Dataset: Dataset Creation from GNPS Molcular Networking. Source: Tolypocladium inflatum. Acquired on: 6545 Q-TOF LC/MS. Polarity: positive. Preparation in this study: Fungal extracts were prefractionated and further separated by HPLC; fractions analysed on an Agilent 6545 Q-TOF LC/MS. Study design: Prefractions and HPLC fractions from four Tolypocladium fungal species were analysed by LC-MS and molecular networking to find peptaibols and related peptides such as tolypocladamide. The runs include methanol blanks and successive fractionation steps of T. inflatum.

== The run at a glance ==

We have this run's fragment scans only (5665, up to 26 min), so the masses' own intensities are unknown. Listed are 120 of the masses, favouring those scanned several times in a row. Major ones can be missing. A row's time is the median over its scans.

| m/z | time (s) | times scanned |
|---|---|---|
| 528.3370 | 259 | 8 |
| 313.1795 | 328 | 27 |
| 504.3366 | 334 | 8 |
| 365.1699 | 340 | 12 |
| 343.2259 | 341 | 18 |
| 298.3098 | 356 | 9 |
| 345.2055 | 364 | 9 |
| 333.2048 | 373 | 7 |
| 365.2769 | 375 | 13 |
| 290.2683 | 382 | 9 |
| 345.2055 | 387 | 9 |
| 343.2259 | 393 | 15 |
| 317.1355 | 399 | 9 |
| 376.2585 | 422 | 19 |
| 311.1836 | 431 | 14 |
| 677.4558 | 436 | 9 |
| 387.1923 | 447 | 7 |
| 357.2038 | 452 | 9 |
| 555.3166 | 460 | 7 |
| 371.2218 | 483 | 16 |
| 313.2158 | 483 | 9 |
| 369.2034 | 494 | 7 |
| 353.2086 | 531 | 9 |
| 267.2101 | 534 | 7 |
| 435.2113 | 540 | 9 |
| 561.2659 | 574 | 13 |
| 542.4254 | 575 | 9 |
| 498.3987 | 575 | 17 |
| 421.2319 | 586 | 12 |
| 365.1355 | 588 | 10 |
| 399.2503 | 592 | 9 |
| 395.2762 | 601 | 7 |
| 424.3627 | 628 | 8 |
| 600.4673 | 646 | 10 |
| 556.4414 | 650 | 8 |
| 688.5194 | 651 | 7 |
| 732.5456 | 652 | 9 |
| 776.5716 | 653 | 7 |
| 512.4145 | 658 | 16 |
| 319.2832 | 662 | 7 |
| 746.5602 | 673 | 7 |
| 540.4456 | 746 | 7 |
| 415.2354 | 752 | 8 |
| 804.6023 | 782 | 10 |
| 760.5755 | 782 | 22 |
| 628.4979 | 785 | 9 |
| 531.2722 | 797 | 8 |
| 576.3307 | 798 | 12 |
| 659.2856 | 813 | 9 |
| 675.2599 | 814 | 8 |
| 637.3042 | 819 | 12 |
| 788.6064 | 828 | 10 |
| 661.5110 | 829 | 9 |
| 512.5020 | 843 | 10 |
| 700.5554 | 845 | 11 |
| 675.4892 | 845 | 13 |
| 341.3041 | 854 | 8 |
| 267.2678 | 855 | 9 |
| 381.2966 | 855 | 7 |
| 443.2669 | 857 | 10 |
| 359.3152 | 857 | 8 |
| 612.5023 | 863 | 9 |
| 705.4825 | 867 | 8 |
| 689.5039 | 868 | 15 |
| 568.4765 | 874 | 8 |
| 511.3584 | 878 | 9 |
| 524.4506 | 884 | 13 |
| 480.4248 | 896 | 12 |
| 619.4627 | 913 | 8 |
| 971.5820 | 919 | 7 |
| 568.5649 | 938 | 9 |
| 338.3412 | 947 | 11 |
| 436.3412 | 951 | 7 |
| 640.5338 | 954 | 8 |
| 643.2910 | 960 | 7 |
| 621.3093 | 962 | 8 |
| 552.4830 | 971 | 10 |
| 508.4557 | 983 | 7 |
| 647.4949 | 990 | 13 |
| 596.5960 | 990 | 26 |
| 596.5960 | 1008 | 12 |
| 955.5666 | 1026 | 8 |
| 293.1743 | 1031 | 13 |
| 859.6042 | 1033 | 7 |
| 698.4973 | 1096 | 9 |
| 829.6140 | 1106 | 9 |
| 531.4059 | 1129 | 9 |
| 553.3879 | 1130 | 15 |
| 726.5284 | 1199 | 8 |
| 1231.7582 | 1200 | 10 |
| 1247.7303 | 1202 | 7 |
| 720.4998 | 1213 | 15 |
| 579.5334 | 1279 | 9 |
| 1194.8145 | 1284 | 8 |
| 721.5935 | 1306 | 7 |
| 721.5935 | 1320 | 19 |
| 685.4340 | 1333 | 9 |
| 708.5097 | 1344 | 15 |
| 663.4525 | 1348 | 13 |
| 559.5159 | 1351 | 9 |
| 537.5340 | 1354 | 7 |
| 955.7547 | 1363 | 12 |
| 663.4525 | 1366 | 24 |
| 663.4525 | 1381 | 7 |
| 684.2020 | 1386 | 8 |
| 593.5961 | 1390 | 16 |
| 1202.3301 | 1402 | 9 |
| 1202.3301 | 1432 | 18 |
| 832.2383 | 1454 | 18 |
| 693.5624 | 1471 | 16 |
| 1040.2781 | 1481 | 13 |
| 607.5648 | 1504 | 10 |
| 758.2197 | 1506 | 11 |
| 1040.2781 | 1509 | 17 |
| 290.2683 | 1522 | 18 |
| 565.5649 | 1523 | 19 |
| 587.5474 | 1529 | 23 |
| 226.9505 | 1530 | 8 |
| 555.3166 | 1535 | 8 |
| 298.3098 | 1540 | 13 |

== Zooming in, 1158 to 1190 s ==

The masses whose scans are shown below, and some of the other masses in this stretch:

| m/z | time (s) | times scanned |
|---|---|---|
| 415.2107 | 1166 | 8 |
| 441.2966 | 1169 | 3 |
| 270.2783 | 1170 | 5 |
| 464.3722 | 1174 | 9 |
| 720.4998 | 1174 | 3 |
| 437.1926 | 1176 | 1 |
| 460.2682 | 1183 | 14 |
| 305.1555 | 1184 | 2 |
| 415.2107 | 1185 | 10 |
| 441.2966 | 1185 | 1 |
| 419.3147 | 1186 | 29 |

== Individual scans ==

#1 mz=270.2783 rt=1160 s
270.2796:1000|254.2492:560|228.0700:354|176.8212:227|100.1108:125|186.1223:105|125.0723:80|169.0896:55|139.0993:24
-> Ion formula probably C17H36NO+. A better scan would help confirm this.

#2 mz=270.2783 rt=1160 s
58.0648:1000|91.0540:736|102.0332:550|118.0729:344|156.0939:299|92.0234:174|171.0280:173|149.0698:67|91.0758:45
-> Ion formula probably C17H36NO+.

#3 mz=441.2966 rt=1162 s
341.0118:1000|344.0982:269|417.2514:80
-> Ion formula probably C26H42NaO4+. A better scan would help confirm this.

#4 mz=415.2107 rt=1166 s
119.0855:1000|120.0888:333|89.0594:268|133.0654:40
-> Composition C24H31O6+; not identified further.
Peak formulas, by exact mass:
119.0855: C9H11+

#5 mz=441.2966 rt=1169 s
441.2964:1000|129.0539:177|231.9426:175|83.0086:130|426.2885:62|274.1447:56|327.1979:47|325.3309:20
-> Ion formula probably C26H42NaO4+.

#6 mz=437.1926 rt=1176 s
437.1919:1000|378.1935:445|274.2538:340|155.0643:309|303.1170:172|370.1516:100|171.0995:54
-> Ion formula probably C24H30NaO6+. A better scan would help confirm this.

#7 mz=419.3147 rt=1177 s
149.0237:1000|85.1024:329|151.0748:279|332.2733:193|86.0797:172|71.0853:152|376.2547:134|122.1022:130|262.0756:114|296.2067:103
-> Composition C26H43O4+; not identified further. Likely class: Benzene and substituted derivatives.
Peak formulas, by exact mass:
71.0853: C5H11+
149.0237: C8H5O3+
151.0748: C9H11O2+
Candidates for C26H42O4 [M+H]+, with the chance of each:
Diisononyl phthalate, CC(C)CCCCCCOC(=O)c1ccccc1C(=O)OCCCCCCC(C)C: 15%
Octyl decyl phthalate, CCCCCCCCCCOC(=O)c1ccccc1C(=O)OCCCCCCCC: 5%
Maxacalcitol, C=C1C(=CC=C2CCCC3(C)C2CCC3C(C)OCCC(C)(C)O)CC(O)CC1O: 4%
Dinonyl phthalate, CCCCCCCCCOC(=O)c1ccccc1C(=O)OCCCCCCCCC: 3%
something else: 73%

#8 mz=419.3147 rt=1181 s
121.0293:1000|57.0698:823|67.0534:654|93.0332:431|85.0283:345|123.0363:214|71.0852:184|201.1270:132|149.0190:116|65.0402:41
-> Tentative: Diisononyl phthalate (C26H42O4, [M+H]+), c1ccc(C(=O)OCCCCCCC(C)C)c(C(=O)OCCCCCCC(C)C)c1, or a close isomer. Belongs to Benzene and substituted derivatives.
Peak formulas, by exact mass:
57.0698: C4H9+
71.0852: C5H11+
93.0332: C6H5O+
121.0293: C7H5O2+

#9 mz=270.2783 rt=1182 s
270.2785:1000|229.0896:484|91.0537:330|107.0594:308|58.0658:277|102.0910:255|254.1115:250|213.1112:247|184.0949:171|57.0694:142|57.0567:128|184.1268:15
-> Ion formula probably C17H36NO+. A better scan would help confirm this.

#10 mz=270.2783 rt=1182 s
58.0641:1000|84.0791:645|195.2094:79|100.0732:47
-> Composition C17H36NO+; not identified further.
Peak formulas, by exact mass:
58.0641: C3H8N+
195.2094: C14H27+ loss of C3H9NO

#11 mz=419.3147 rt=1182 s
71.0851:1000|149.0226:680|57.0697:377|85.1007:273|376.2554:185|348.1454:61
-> Formula candidates: C26H43O4+, score 0.79. Assuming C26H43O4+: peaks explained: 149.0226 C8H5O3+, 85.1007 C6H13+, 71.0851 C5H11+, 57.0697 C4H9+. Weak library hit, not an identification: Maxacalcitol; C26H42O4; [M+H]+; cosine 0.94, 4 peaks.

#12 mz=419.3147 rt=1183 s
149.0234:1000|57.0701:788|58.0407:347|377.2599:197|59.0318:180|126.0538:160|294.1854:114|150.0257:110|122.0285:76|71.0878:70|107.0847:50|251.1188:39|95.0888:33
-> Likely formula C26H42O4 ([M+H]+, ion C26H43O4+). Likely class: Benzene and substituted derivatives.
Peak formulas, by exact mass:
57.0701: C4H9+
107.0847: C8H11+
149.0234: C8H5O3+
Candidates for C26H42O4 [M+H]+, with the chance of each:
Octyl decyl phthalate, CCCCCCCCCCOC(=O)c1ccccc1C(=O)OCCCCCCCC: 4%
Diisononyl phthalate, CC(C)CCCCCCOC(=O)c1ccccc1C(=O)OCCCCCCC(C)C: 4%
2-(16-methylheptadecoxycarbonyl)benzoic acid, CC(C)CCCCCCCCCCCCCCCOC(=O)c1ccccc1C(=O)O: 3%
something else: 89%

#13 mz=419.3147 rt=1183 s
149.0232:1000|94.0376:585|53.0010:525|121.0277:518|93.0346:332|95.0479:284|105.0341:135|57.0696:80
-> Likely formula C26H42O4 ([M+H]+, ion C26H43O4+).

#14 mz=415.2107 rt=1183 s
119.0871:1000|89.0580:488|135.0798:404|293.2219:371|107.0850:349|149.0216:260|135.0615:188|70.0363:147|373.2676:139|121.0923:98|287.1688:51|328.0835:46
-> Composition C24H31O6+; not identified further. Some main peaks are unassigned, so the spectrum may be mixed.

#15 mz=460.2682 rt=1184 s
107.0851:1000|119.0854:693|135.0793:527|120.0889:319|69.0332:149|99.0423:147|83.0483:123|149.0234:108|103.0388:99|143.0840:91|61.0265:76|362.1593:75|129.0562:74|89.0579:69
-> Composition C26H38NO6+; not identified further. A better scan would help confirm this.
Peak formulas, by exact mass:
69.0332: C4H5O+
83.0483: C5H7O+
103.0388: C4H7O3+
107.0851: C8H11+
119.0854: C9H11+
135.0793: C9H11O+
149.0234: C8H5O3+
362.1593: C19H24NO6+ loss of C7H14

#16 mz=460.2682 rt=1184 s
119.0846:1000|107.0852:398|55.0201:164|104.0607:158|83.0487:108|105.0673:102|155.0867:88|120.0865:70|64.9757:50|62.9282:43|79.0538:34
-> Composition C26H38NO6+; not identified further. A better scan would help confirm this.
Peak formulas, by exact mass:
83.0487: C5H7O+
107.0852: C8H11+
119.0846: C9H11+

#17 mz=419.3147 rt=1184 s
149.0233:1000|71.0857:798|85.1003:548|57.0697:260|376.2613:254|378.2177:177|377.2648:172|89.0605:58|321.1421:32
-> Formula candidates: C26H43O4+, score 0.82. If right, neutral C26H42O4, [M+H]+. Assuming C26H43O4+: assigned ions: 149.0233 C8H5O3+, 85.1003 C6H13+, 71.0857 C5H11+, 57.0697 C4H9+. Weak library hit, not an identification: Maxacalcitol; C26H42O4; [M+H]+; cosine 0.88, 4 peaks.

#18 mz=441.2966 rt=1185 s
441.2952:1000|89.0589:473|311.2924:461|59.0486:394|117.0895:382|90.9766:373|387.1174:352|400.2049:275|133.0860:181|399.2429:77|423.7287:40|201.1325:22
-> [M+Na]+ of C26H42O4; a weak lead is Diisononyl phthalate, CC(C)CCCCCCOC(=O)c1ccccc1C(=O)OCCCCCCC(C)C or something close to it. Likely class: Benzene and substituted derivatives. Another ion of the same compound would help confirm this.
Peak formulas, by exact mass:
59.0486: C3H7O+
311.2924: C20H39O2+ loss of C6H3NaO2
441.2952: precursor

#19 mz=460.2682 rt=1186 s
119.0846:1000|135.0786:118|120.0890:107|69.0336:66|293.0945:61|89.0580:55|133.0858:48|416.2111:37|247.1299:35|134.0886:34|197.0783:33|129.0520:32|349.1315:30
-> Composition C26H38NO6+; not identified further. A better scan would help confirm this.
Peak formulas, by exact mass:
69.0336: C4H5O+
119.0846: C9H11+

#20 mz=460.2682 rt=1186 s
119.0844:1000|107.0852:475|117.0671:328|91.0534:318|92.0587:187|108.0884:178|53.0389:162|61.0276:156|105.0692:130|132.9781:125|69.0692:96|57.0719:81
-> Composition C26H38NO6+; not identified further. A better scan would help confirm this.
Peak formulas, by exact mass:
53.0389: C4H5+
61.0276: C2H5O2+
69.0692: C5H9+
91.0534: C7H7+
105.0692: C8H9+
107.0852: C8H11+
119.0844: C9H11+

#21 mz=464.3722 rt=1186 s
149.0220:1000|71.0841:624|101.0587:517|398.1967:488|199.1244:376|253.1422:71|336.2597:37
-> Ion formula probably C28H50NO4+.

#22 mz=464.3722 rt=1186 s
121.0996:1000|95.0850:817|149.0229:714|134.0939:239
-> Ion formula probably C28H50NO4+.
Peak formulas, by exact mass:
95.0850: C7H11+
149.0229: C8H5O3+
Candidates for C28H46O4 [M+NH4]+, with the chance of each:
CCCC(C)C1OC1CC(C)C=CC=C(C)C1OC(=O)CC(O)CCC(C)CC=CC1C: 18%
3-Dehydroteasterone, CC(C)C(C)C(O)C(O)C(C)C1CCC2C3CC(=O)C4CC(=O)CCC4(C)C3CCC12C: 4%
something else: 78%

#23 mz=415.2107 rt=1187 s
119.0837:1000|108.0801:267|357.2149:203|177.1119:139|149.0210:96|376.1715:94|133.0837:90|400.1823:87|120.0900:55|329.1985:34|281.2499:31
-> Ion formula probably C24H31O6+. A better scan would help confirm this. Some main peaks are unassigned, so the spectrum may be mixed.

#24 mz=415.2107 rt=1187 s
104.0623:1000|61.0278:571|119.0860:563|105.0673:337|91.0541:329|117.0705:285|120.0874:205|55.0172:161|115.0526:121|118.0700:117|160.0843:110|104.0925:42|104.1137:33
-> Likely formula C24H30O6 ([M+H]+, ion C24H31O6+).
Peak formulas, by exact mass:
55.0172: C3H3O+
61.0278: C2H5O2+
91.0541: C7H7+
104.0623: C8H8+•
117.0705: C9H9+
119.0860: C9H11+

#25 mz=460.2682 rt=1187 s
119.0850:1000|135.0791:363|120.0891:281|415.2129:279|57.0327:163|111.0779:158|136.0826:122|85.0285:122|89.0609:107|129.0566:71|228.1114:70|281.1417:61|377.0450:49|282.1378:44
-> Ion formula probably C27H34N5O2+. A better scan would help confirm this.
Peak formulas, by exact mass:
57.0327: C3H5O+
85.0285: C4H5O2+
119.0850: C9H11+
135.0791: C7H9N3+•
228.1114: C13H14N3O+
415.2129: C25H27N4O2+ loss of C2H7N

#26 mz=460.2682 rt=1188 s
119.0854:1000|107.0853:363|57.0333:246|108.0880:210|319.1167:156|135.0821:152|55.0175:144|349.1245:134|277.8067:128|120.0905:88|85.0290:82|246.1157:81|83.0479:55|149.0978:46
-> Composition C26H38NO6+; not identified further. A better scan would help confirm this.
Peak formulas, by exact mass:
55.0175: C3H3O+
57.0333: C3H5O+
85.0290: C4H5O2+
107.0853: C8H11+
119.0854: C9H11+
319.1167: C17H19O6+ loss of C9H19N

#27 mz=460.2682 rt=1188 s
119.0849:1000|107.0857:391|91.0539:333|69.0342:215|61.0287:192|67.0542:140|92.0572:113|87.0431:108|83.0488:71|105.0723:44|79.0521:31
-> Composition C26H38NO6+; not identified further. A better scan would help confirm this.
Peak formulas, by exact mass:
61.0287: C2H5O2+
67.0542: C5H7+
69.0342: C4H5O+
83.0488: C5H7O+
87.0431: C4H7O2+
91.0539: C7H7+
107.0857: C8H11+
119.0849: C9H11+

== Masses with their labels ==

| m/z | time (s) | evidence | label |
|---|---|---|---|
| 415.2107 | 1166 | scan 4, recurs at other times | C24H31O6+ (perhaps background, or a peak's tail) |
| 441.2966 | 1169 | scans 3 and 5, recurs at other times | tentatively C26H42NaO4+ (perhaps background, or a peak's tail) |
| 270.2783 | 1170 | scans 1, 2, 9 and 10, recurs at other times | tentatively C17H36NO+ (perhaps background, or a peak's tail) |
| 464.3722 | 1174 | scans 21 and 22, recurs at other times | tentatively C28H50NO4+ (perhaps background, or a peak's tail) |
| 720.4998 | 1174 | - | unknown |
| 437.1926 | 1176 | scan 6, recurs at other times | tentatively C24H30NaO6+ (perhaps background, or a peak's tail) |
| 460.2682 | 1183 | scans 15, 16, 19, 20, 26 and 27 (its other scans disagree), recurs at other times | probably C26H38NO6+ (perhaps background, or a peak's tail) |
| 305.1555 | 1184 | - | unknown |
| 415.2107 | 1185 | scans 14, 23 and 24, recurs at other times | probably C24H30O6 [M+H]+ (perhaps background, or a peak's tail) |
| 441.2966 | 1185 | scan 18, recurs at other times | tentatively Diisononyl phthalate or an isomer, C26H42O4 [M+Na]+, usually a lab contaminant (perhaps background, or a peak's tail) |
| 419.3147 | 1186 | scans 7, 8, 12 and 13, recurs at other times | tentatively Diisononyl phthalate or an isomer, C26H42O4 [M+H]+, usually a lab contaminant (perhaps background, or a peak's tail) |